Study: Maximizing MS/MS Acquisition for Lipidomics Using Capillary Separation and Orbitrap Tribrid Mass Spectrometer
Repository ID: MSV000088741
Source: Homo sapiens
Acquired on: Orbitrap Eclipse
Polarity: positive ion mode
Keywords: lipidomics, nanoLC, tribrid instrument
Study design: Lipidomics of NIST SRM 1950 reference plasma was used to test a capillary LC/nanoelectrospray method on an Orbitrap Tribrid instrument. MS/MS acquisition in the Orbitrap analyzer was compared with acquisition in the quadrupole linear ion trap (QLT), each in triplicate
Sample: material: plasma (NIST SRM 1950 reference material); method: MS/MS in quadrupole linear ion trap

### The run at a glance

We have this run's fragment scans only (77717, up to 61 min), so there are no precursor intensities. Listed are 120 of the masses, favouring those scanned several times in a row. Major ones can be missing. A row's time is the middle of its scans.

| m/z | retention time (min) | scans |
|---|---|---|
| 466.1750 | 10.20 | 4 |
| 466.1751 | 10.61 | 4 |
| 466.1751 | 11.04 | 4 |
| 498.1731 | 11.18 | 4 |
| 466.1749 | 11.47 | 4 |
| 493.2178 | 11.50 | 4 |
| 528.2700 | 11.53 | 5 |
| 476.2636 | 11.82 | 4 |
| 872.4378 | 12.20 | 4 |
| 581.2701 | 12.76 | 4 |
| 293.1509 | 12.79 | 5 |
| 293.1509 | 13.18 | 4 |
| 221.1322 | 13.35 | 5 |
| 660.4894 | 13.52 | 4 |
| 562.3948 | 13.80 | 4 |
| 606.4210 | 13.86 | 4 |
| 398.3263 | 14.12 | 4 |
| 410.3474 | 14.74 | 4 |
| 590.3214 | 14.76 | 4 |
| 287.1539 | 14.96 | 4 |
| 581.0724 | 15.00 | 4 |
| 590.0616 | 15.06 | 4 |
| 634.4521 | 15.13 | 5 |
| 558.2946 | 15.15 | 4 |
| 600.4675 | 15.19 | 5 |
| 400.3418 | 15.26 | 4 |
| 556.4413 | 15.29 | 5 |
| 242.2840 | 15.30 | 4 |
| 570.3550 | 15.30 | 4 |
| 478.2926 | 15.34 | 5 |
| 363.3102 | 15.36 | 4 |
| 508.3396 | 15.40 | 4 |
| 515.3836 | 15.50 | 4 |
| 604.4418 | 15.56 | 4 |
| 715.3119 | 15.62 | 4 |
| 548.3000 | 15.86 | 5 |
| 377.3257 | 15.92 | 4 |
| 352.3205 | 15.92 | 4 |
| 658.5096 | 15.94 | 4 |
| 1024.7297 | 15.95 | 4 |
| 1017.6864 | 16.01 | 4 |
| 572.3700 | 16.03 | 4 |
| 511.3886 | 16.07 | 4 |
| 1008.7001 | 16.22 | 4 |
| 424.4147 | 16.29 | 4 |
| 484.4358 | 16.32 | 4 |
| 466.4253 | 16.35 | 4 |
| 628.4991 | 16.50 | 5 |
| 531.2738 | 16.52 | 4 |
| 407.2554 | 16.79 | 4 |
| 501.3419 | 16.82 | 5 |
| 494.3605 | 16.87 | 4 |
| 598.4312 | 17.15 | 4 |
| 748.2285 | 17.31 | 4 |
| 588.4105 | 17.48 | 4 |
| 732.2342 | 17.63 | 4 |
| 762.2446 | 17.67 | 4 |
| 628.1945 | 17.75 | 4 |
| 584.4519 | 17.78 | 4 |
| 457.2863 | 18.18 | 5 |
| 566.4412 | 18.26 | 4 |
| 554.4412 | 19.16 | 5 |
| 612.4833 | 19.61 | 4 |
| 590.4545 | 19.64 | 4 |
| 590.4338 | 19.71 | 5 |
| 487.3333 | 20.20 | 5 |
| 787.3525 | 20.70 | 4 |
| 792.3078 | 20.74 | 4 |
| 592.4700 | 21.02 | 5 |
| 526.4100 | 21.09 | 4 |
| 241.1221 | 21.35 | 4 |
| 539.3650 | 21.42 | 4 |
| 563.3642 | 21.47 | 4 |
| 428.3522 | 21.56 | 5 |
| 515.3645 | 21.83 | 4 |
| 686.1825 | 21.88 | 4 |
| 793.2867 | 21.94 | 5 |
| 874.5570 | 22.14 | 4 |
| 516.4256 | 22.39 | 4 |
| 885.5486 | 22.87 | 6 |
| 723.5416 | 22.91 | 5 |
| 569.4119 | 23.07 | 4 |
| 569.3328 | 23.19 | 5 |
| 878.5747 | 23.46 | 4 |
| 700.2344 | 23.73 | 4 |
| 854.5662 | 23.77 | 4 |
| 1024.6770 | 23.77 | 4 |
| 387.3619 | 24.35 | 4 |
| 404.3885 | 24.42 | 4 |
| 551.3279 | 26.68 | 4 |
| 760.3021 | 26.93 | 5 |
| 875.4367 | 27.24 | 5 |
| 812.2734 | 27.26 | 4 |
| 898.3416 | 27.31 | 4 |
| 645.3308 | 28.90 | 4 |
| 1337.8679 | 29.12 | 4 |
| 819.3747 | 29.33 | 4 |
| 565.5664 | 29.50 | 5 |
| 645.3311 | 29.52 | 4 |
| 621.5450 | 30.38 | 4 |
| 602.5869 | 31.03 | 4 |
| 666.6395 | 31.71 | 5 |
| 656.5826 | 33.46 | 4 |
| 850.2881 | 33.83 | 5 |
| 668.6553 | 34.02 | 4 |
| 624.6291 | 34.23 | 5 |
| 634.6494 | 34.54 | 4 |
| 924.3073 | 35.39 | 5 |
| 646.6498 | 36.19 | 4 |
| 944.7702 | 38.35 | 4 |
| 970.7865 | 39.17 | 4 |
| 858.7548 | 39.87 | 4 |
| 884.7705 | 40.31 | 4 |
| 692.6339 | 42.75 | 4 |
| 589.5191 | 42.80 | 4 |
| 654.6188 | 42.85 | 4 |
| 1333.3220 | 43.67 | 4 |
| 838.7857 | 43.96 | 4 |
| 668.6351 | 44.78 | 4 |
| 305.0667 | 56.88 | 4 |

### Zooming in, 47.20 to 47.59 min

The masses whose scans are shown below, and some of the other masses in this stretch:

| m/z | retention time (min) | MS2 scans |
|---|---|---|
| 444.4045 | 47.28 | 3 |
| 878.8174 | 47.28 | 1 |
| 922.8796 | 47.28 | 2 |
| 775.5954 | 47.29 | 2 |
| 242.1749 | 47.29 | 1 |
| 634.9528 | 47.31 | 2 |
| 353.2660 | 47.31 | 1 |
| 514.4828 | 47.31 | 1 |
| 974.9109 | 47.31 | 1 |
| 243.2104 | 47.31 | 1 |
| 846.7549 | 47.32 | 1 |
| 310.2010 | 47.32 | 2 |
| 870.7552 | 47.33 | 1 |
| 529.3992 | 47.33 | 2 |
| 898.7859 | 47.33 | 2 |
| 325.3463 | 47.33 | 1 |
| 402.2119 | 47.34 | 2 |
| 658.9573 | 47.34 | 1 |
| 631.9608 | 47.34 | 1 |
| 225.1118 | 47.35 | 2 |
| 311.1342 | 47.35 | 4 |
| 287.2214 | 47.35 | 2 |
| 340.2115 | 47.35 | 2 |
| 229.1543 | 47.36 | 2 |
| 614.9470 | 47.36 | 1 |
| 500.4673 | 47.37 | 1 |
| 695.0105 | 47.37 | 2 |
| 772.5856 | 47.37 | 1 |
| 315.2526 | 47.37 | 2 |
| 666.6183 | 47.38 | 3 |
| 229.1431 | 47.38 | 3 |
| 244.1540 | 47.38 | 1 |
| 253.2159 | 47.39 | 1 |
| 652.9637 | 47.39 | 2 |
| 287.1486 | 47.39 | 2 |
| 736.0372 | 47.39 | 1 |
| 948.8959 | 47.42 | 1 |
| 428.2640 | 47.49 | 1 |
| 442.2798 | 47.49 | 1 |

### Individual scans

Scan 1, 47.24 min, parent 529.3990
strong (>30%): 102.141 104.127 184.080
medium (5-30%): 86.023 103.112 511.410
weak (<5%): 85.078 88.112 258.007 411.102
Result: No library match. No confident formula.

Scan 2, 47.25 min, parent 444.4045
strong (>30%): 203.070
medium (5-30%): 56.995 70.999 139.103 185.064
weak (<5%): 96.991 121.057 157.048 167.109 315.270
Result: Best ion formula, uncertain: C26H54NO4+. This scan alone may not settle the call.

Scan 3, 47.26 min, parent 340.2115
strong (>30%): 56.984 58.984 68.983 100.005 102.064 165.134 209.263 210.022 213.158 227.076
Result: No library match. No confident formula.

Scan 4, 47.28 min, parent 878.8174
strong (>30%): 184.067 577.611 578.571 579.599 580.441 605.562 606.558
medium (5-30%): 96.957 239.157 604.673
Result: Composition C55H108NO6+; not identified further.

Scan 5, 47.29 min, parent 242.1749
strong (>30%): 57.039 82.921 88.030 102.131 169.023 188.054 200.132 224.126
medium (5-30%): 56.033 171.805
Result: Best ion formula, uncertain: C13H24NO3+.

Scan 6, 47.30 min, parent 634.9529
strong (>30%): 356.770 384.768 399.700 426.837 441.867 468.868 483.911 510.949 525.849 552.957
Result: Likely inorganic or metal-containing ion.

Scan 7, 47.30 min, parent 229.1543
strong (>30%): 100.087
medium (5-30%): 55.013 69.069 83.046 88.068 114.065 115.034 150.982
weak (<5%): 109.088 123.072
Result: Best ion formula, uncertain: C11H21N2O3+. This scan alone may not settle the call.
Fragment ions: 69.069 = C5H9+

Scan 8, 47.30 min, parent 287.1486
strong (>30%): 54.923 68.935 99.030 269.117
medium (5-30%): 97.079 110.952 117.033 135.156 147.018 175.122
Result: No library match. No confident formula.

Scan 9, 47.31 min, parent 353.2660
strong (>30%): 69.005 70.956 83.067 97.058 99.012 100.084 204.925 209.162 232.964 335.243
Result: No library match. No confident formula.

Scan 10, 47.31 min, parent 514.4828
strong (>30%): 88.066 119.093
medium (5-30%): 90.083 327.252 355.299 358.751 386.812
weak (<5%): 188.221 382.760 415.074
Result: Best ion formula, uncertain: C31H64NO4+. This scan alone may not settle the call. Some main peaks are unassigned, so the spectrum may be mixed.

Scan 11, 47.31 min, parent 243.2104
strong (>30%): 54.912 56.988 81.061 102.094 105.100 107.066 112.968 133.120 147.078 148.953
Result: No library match. No confident formula.

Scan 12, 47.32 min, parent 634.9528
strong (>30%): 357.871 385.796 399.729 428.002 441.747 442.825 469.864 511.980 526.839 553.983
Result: Likely inorganic or metal-containing ion.

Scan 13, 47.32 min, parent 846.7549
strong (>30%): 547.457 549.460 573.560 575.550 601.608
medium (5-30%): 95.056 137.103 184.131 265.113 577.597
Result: Best ion formula, uncertain: C53H100NO6+.

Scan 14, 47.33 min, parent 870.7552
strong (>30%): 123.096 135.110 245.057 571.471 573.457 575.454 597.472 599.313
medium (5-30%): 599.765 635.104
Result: Best ion formula, uncertain: C55H100NO6+. Some main peaks are unassigned, so the spectrum may be mixed.

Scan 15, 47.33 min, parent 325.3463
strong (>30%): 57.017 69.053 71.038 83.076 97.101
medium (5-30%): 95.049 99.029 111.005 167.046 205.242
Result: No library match. No confident formula.

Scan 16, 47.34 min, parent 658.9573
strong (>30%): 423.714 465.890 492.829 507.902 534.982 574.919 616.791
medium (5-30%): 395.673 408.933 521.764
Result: Likely inorganic or metal-containing ion.

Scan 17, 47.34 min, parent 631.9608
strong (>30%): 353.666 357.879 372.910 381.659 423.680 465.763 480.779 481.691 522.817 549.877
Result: Likely inorganic or metal-containing ion.

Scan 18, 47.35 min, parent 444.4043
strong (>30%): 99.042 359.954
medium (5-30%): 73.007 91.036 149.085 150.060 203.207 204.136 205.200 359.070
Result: Composition C26H54NO4+; not identified further. This scan alone may not settle the call. Some main peaks are unassigned, so the spectrum may be mixed.

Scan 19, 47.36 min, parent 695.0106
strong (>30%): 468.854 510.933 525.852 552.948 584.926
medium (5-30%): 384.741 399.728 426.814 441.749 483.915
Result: Likely inorganic or metal-containing ion.

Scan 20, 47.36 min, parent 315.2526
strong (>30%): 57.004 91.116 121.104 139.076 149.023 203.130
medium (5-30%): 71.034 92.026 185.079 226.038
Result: Best ion formula, uncertain: C18H35O4+. The call may need more than this one scan. Some main peaks are unassigned, so the spectrum may be mixed.

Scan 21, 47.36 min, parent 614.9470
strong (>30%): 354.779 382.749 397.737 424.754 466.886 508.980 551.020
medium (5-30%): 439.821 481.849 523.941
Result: Likely inorganic or metal-containing ion.

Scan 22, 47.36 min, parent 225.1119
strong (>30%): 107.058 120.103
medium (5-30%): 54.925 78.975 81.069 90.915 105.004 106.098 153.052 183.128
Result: Composition C12H17O4+; not identified further. This scan alone may not settle the call. Some main peaks are unassigned, so the spectrum may be mixed.

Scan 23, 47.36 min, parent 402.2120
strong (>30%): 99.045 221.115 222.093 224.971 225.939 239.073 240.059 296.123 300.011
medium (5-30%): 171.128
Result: Likely siloxane background ion. This scan alone may not settle the call.

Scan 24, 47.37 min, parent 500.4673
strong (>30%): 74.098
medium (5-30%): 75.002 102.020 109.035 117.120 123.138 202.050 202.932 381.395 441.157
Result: Best ion formula, uncertain: C30H62NO4+. Some main peaks are unassigned, so the spectrum may be mixed.

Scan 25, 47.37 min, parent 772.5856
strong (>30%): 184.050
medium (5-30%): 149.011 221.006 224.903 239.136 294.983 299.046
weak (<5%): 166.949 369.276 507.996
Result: Best ion formula, uncertain: C43H83NO8P+.

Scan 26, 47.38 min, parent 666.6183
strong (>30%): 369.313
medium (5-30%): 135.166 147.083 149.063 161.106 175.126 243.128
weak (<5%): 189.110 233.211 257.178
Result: Tentatively the lipid CE 18:2 (C45H76O2, [M+NH4]+). This scan alone may not settle the call.
Fragment ions: 369.313 = C26H41O+

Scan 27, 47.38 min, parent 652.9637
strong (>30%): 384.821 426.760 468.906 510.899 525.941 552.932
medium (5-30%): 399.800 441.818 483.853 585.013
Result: Likely inorganic or metal-containing ion.

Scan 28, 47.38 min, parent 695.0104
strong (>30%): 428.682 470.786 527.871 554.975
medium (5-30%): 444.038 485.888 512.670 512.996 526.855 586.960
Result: Likely inorganic or metal-containing ion.

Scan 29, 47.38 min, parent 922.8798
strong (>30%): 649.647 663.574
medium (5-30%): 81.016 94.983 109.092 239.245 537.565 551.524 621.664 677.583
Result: Composition C58H116NO6+; not identified further.

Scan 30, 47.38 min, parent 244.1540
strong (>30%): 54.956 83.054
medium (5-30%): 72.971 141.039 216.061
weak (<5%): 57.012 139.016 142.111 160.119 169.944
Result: Best ion formula, uncertain: C12H22NO4+. This scan alone may not settle the call. Some main peaks are unassigned, so the spectrum may be mixed.

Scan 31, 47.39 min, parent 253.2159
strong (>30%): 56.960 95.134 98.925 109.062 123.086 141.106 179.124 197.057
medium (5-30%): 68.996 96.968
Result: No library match. No confident formula.

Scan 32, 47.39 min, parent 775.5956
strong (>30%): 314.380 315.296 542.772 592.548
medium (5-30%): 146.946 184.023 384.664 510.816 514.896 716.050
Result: Best ion formula, uncertain: C42H84N2O8P+. Some main peaks are unassigned, so the spectrum may be mixed.

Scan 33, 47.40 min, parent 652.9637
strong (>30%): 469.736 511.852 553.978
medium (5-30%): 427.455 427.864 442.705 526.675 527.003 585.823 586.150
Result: Likely inorganic or metal-containing ion.

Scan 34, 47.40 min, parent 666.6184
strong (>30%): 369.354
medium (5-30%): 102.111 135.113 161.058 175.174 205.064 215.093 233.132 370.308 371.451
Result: Best ion formula, uncertain: C45H80NO2+.

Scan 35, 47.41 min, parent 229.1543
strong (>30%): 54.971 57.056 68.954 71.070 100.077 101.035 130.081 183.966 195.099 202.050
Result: Best ion formula, uncertain: C11H21N2O3+. This scan alone may not settle the call. Some main peaks are unassigned, so the spectrum may be mixed.

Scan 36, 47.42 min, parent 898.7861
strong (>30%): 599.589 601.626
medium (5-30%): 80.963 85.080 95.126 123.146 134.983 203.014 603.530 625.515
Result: Best ion formula, uncertain: C57H104NO6+.

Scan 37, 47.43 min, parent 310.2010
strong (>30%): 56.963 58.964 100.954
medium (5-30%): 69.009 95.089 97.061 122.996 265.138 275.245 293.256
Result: Best ion formula, uncertain: C17H28NO4+. Some main peaks are unassigned, so the spectrum may be mixed.

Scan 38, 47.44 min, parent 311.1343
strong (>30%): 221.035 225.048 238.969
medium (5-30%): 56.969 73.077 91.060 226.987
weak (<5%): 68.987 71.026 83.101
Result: Likely siloxane background ion. This scan alone may not settle the call.

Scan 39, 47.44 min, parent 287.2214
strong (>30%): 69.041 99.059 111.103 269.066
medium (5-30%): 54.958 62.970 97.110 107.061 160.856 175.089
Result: Best ion formula, uncertain: C16H31O4+. This scan alone may not settle the call. Some main peaks are unassigned, so the spectrum may be mixed.

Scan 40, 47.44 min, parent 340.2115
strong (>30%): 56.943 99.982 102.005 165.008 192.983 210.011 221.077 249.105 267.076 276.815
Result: Best ion formula, uncertain: C18H30NO5+.

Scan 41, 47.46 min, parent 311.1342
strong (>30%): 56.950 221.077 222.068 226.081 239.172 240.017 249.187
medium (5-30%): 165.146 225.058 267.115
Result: Likely siloxane background ion. This scan alone may not settle the call.

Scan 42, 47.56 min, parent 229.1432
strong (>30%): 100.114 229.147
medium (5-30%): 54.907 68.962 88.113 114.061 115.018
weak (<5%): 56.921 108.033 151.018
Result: Best ion formula, uncertain: C12H21O4+. Another ion of the same compound would help confirm this. Some main peaks are unassigned, so the spectrum may be mixed.

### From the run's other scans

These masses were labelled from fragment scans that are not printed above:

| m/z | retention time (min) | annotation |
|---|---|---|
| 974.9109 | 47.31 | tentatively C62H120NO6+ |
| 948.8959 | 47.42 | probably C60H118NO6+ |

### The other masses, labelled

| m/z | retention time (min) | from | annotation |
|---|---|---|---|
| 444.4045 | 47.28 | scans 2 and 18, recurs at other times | tentatively C26H54NO4+ (perhaps background, or a peak's tail) |
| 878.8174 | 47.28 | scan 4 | probably C55H108NO6+ |
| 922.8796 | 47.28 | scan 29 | probably C58H116NO6+ |
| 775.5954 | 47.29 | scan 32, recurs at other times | tentatively C42H84N2O8P+ (the spectrum may be mixed) (perhaps background, or a peak's tail) |
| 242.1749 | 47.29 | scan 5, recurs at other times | tentatively C13H24NO3+ (perhaps background, or a peak's tail) |
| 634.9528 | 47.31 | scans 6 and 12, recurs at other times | probably an inorganic or metal-containing ion (perhaps background, or a peak's tail) |
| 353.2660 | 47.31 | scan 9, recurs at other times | unassigned (perhaps background, or a peak's tail) |
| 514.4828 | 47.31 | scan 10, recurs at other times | tentatively C31H64NO4+ (the spectrum may be mixed) (perhaps background, or a peak's tail) |
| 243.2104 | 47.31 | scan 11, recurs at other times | unassigned (perhaps background, or a peak's tail) |
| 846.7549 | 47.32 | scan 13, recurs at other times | tentatively C53H100NO6+ (perhaps background, or a peak's tail) |
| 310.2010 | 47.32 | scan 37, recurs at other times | tentatively C17H28NO4+ (the spectrum may be mixed) (perhaps background, or a peak's tail) |
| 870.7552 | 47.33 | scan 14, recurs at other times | tentatively C55H100NO6+ (the spectrum may be mixed) (perhaps background, or a peak's tail) |
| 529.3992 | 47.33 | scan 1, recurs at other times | unassigned (perhaps background, or a peak's tail) |
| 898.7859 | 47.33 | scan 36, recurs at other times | tentatively C57H104NO6+ (perhaps background, or a peak's tail) |
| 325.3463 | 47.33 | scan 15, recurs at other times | unassigned (perhaps background, or a peak's tail) |
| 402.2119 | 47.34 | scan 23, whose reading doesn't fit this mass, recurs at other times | unassigned (perhaps background, or a peak's tail) |
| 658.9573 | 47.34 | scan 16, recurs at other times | probably an inorganic or metal-containing ion (perhaps background, or a peak's tail) |
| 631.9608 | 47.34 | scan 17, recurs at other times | probably an inorganic or metal-containing ion (perhaps background, or a peak's tail) |
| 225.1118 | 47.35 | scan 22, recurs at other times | probably C12H17O4+ (the spectrum may be mixed) (perhaps background, or a peak's tail) |
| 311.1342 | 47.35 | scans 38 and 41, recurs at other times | probably a siloxane background ion (perhaps background, or a peak's tail) |
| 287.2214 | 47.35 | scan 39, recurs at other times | tentatively C16H31O4+ (the spectrum may be mixed) (perhaps background, or a peak's tail) |
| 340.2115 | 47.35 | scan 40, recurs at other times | tentatively C18H30NO5+ (perhaps background, or a peak's tail) |
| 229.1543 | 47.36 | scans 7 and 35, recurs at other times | tentatively C11H21N2O3+ (perhaps background, or a peak's tail) |
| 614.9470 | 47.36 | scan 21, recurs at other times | probably an inorganic or metal-containing ion (perhaps background, or a peak's tail) |
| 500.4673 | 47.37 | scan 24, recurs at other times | tentatively C30H62NO4+ (the spectrum may be mixed) (perhaps background, or a peak's tail) |
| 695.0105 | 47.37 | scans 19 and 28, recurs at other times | probably an inorganic or metal-containing ion (perhaps background, or a peak's tail) |
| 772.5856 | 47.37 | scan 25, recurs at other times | tentatively C43H83NO8P+ (perhaps background, or a peak's tail) |
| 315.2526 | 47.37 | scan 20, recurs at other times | tentatively C18H35O4+ (the spectrum may be mixed) (perhaps background, or a peak's tail) |
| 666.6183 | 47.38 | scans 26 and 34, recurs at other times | tentatively CE 18:2, C45H76O2 [M+NH4]+ (perhaps background, or a peak's tail) |
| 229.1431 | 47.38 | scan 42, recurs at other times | tentatively C12H21O4+ (the spectrum may be mixed) (perhaps background, or a peak's tail) |
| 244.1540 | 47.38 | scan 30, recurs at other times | tentatively C12H22NO4+ (the spectrum may be mixed) (perhaps background, or a peak's tail) |
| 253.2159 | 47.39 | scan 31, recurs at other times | unassigned (perhaps background, or a peak's tail) |
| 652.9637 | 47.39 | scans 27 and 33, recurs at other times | probably an inorganic or metal-containing ion (perhaps background, or a peak's tail) |
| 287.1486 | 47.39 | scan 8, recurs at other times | unassigned (perhaps background, or a peak's tail) |
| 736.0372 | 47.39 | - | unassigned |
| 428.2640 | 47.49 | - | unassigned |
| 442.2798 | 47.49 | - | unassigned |